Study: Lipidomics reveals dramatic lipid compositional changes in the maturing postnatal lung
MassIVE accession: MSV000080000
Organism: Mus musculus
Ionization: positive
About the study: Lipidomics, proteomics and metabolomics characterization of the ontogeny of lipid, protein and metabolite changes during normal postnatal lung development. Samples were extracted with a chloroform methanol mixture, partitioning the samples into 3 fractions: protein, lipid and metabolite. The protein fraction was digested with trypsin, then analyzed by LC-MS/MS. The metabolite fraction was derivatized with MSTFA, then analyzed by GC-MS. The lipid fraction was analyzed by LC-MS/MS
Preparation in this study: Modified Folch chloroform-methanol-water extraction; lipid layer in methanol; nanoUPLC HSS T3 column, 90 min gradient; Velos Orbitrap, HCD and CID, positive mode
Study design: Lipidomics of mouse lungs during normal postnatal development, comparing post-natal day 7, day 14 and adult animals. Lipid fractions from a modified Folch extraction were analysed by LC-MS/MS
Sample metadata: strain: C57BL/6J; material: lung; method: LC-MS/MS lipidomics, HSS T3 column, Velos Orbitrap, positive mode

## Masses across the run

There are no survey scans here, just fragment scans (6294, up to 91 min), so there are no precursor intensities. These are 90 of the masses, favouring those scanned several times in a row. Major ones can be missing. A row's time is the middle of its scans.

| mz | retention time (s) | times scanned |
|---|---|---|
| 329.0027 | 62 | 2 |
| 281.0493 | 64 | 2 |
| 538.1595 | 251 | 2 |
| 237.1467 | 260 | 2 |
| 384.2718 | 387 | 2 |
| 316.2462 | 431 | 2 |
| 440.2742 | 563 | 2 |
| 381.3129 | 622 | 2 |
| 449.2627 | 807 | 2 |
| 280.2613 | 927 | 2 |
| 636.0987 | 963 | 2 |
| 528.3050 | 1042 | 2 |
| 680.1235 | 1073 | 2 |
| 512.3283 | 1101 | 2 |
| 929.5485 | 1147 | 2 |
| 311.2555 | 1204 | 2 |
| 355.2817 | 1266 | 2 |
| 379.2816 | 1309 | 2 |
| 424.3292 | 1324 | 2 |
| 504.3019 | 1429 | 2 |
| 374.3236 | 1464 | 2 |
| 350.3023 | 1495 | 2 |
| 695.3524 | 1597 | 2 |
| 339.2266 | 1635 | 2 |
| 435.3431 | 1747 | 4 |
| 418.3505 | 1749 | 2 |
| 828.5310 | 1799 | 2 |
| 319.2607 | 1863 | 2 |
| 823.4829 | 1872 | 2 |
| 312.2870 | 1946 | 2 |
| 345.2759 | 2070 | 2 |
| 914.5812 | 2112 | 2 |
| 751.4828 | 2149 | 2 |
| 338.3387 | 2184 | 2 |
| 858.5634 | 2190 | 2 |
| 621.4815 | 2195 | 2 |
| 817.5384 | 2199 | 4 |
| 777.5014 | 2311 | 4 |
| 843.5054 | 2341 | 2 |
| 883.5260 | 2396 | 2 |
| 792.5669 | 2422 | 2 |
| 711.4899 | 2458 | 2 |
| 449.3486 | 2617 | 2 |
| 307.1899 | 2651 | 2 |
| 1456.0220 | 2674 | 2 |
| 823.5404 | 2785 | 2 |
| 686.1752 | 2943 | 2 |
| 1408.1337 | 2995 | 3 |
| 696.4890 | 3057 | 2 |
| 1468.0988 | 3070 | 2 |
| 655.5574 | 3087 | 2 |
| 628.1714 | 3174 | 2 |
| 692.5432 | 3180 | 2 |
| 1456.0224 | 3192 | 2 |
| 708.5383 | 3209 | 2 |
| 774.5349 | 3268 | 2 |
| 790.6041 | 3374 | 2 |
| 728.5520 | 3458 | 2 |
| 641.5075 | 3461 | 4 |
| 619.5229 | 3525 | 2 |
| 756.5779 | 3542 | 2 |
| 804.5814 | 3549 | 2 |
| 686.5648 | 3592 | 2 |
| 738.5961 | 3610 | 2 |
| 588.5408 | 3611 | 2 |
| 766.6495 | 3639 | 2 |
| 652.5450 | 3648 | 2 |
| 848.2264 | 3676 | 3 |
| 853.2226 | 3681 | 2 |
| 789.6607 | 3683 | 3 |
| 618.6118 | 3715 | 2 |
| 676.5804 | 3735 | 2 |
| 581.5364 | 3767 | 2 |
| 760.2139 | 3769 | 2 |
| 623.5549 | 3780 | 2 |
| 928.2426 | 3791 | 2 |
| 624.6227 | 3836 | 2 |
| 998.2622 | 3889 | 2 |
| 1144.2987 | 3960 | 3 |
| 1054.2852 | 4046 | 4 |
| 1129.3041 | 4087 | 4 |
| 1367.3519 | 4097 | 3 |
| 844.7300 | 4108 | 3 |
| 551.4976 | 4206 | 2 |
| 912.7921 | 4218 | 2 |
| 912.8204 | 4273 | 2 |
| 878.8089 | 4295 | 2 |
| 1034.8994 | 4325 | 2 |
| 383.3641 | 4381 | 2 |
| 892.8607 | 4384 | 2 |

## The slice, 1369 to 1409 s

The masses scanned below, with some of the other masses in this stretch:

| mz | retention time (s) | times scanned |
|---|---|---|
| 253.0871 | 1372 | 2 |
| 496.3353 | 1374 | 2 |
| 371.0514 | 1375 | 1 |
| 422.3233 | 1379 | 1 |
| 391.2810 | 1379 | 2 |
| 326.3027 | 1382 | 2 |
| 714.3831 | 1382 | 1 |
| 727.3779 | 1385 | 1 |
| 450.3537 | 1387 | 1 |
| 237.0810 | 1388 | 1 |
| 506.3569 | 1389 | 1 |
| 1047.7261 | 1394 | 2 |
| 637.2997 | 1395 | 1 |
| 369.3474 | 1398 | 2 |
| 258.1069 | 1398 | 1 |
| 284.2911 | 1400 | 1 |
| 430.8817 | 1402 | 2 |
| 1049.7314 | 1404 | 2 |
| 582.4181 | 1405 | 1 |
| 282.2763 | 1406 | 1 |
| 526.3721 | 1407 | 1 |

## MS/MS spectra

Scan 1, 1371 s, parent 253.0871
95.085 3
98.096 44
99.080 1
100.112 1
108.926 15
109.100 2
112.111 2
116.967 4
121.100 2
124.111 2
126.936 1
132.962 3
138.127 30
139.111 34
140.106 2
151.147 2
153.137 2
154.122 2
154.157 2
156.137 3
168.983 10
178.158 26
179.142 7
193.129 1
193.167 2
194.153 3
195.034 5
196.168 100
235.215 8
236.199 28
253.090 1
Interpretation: Fragments with one fitting formula: 139.111 C9H15O+. No formula scored well. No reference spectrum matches.

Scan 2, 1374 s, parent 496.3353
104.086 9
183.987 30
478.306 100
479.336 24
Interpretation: The ion is C24H51NO7P+. A better scan would help confirm this.

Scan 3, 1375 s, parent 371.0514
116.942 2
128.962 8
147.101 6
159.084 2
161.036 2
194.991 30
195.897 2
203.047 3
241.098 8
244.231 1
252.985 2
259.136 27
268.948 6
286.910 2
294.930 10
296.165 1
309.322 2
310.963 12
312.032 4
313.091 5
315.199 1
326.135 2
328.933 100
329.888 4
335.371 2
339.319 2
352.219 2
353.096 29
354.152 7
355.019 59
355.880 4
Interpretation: Likely metal adduct ion. A better scan would help confirm this. Confidence 0.76.

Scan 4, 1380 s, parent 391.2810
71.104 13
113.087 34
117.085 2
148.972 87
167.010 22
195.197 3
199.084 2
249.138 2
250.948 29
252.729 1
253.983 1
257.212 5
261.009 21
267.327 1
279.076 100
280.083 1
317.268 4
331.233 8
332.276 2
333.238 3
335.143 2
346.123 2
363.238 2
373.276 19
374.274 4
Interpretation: Ion formula probably C24H39O4+. Much of the strong signal is not assigned to this ion.

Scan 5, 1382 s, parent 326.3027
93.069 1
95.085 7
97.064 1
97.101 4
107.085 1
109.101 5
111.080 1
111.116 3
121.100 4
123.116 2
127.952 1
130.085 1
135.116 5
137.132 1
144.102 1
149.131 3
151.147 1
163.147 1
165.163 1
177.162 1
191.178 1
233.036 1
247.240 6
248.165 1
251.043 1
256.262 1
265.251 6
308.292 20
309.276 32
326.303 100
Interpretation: The ion is C20H40NO2+. Confidence 1.00. Likely class: Organonitrogen compounds.
Peak assignments:
- 326.303 C20H40NO2+ precursor
- 309.276 C20H37O2+ loss of NH3
- 308.292 C20H38NO+ loss of H2O
- 265.251 C18H33O+ loss of C2H7NO
- 247.240 C18H31+
- 149.131 C11H17+
- 135.116 C10H15+
- 123.116 C9H15+
- 121.100 C9H13+
- 111.116 C8H15+
- 109.101 C8H13+
- 97.101 C7H13+
- 95.085 C7H11+

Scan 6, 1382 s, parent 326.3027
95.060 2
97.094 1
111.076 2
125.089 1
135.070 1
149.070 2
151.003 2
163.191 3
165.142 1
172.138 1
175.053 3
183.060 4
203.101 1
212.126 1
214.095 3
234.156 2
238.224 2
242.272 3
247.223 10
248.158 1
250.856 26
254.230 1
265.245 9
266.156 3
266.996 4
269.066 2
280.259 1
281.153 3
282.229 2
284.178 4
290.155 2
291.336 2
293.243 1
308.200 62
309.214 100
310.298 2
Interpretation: Ion formula probably C20H40NO2+. Much of the strong signal is not assigned to this ion.

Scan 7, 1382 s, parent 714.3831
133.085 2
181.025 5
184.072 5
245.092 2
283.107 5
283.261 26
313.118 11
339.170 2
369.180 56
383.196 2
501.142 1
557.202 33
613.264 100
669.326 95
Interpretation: Precursor loses C2H7N to 669.326. Ranked ion formulas (unconfirmed): C36H62NO9P2+ 0.28. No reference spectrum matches.

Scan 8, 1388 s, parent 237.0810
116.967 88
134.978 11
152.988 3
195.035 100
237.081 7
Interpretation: Likely inorganic or metal-containing ion. Confidence 0.93.

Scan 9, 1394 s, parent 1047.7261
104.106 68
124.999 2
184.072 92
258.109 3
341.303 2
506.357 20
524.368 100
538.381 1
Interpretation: The ion is C52H109N2O14P2+. Confidence 0.99. Likely class: Glycerophospholipids.
Peak assignments:
- 506.357 C26H53NO6P+
- 184.072 C5H15NO4P+
- 104.106 C5H14NO+

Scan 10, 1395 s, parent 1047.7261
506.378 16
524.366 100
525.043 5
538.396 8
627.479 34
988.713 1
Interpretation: The ion is C52H109N2O14P2+. A better scan would help confirm this. Much of the strong signal is not assigned to this ion.

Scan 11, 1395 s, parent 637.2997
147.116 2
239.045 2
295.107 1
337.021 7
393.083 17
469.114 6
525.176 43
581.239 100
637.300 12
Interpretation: Precursor loses C4H8 to 581.239. Ranked ion formulas (unconfirmed): C28H46N4NaO11+ 0.12. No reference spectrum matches.

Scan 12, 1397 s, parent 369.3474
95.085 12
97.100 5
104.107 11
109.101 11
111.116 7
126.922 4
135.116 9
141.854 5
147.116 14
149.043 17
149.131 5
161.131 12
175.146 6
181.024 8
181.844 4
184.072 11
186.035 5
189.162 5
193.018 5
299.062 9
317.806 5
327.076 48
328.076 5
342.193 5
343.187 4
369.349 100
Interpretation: Fragments with one fitting formula: 161.131 C12H17+, 147.116 C11H15+, 135.116 C10H15+, 111.116 C8H15+, 109.101 C8H13+, 104.107 C5H14NO+, 97.100 C7H13+, 95.085 C7H11+. Often a marker: 104.107 (choline); isomers are possible. No formula scored well. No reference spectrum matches.

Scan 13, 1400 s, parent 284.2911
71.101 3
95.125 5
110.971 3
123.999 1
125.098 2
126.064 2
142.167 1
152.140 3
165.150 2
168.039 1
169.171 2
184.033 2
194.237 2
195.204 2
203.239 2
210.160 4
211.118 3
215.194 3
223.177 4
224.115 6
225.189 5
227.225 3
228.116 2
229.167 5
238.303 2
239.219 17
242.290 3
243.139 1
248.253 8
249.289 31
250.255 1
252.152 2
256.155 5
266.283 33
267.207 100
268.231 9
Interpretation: Ion formula probably C18H38NO+. A better scan would help confirm this. Much of the strong signal is not assigned to this ion.

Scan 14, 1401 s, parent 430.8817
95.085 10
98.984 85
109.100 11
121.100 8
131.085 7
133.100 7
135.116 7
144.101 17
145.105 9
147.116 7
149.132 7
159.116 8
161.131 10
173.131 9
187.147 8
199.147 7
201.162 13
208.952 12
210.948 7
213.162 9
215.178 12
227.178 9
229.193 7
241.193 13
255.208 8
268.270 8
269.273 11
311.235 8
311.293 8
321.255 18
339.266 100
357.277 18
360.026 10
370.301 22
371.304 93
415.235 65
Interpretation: Fragments with one fitting formula: 173.131 C13H17+, 161.131 C12H17+, 159.116 C12H15+, 149.132 C11H17+, 147.116 C11H15+, 144.101 C7H14NO2+, 135.116 C10H15+, 133.100 C10H13+, 131.085 C10H11+, 121.100 C9H13+, 109.100 C8H13+, 95.085 C7H11+. No formula scored well. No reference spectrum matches.

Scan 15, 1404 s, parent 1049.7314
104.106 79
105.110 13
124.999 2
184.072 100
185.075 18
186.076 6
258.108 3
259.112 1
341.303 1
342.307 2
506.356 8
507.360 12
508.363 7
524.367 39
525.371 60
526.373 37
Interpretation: Ion formula probably C52H109N2O14P2+. The selected precursor is its M+2 isotope peak. Confidence 0.76.

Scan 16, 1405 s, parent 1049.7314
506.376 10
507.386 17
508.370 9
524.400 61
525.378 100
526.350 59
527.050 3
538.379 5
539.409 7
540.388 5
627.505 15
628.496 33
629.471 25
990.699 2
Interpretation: Ion formula probably C52H109N2O14P2+. The selected precursor is its M+2 isotope peak.

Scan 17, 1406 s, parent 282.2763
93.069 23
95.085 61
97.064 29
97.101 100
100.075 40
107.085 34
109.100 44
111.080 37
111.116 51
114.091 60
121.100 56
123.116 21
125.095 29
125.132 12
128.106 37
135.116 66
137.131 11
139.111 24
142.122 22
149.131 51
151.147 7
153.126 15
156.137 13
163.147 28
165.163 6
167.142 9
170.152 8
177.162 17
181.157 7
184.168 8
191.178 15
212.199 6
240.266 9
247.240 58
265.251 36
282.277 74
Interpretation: A weak lead: FA 18:1 amide, C18H35NO, [M+H]+. Confidence 0.62.
Peak assignments:
- 282.277 C18H36NO+ precursor
- 265.251 C18H33O+ loss of NH3
- 247.240 C18H31+ loss of H2O + NH3
- 240.266 C16H34N+ loss of C2H2O
- 212.199 C13H26NO+ loss of C5H10
- 184.168 C11H22NO+ loss of C7H14
- 181.157 C12H21O+
- 170.152 C10H20NO+
- 167.142 C11H19O+
- 165.163 C12H21+
- 156.137 C9H18NO+
- 153.126 C10H17O+
- 151.147 C11H19+
- 149.131 C11H17+
- 142.122 C8H16NO+
- 139.111 C9H15O+
- 137.131 C10H17+
- 135.116 C10H15+
- 128.106 C7H14NO+
- 125.132 C9H17+
- 125.095 C8H13O+
- 123.116 C9H15+
- 121.100 C9H13+
- 114.091 C6H12NO+
- 111.116 C8H15+
- 111.080 C7H11O+
- 109.100 C8H13+
- 107.085 C8H11+
- 100.075 C5H10NO+
- 97.101 C7H13+
- 97.064 C6H9O+
- 95.085 C7H11+
- 93.069 C7H9+

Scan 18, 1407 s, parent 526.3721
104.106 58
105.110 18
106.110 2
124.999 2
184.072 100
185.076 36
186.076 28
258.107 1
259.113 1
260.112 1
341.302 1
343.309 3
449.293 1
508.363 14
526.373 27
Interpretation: Precursor loses H2O to 508.363. Fragments with one fitting formula: 104.106 C5H14NO+. Often a marker: 104.106 (choline); isomers are possible. No formula scored well. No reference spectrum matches.

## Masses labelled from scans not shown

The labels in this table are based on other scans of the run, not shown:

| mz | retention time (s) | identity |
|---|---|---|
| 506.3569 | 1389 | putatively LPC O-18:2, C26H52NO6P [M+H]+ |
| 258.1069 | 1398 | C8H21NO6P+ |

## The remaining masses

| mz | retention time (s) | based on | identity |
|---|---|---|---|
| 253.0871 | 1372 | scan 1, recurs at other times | unknown (perhaps background, or a peak's tail) |
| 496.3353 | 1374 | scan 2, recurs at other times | probably C24H51NO7P+ (perhaps background, or a peak's tail) |
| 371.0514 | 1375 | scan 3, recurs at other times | probably a metal adduct ion (perhaps background, or a peak's tail) |
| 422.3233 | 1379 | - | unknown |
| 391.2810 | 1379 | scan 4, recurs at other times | tentatively C24H39O4+ (the spectrum may be mixed) (perhaps background, or a peak's tail) |
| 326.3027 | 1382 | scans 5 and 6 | C20H40NO2+ |
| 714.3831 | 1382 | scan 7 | unknown |
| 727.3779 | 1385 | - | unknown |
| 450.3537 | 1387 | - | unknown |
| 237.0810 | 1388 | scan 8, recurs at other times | probably an inorganic or metal-containing ion (perhaps background, or a peak's tail) |
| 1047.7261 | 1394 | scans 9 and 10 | C52H109N2O14P2+ |
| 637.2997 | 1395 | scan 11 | unknown |
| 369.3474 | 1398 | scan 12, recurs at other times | unknown (perhaps background, or a peak's tail) |
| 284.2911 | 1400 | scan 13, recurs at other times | tentatively C18H38NO+ (the spectrum may be mixed) (perhaps background, or a peak's tail) |
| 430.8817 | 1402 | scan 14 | unknown |
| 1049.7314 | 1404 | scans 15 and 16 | perhaps an isotope peak of C52H109N2O14P2+ |
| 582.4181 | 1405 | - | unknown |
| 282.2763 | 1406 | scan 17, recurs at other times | tentatively FA 18:1 amide, C18H35NO [M+H]+, usually a lab contaminant (perhaps background, or a peak's tail) |
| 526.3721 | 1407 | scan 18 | unknown |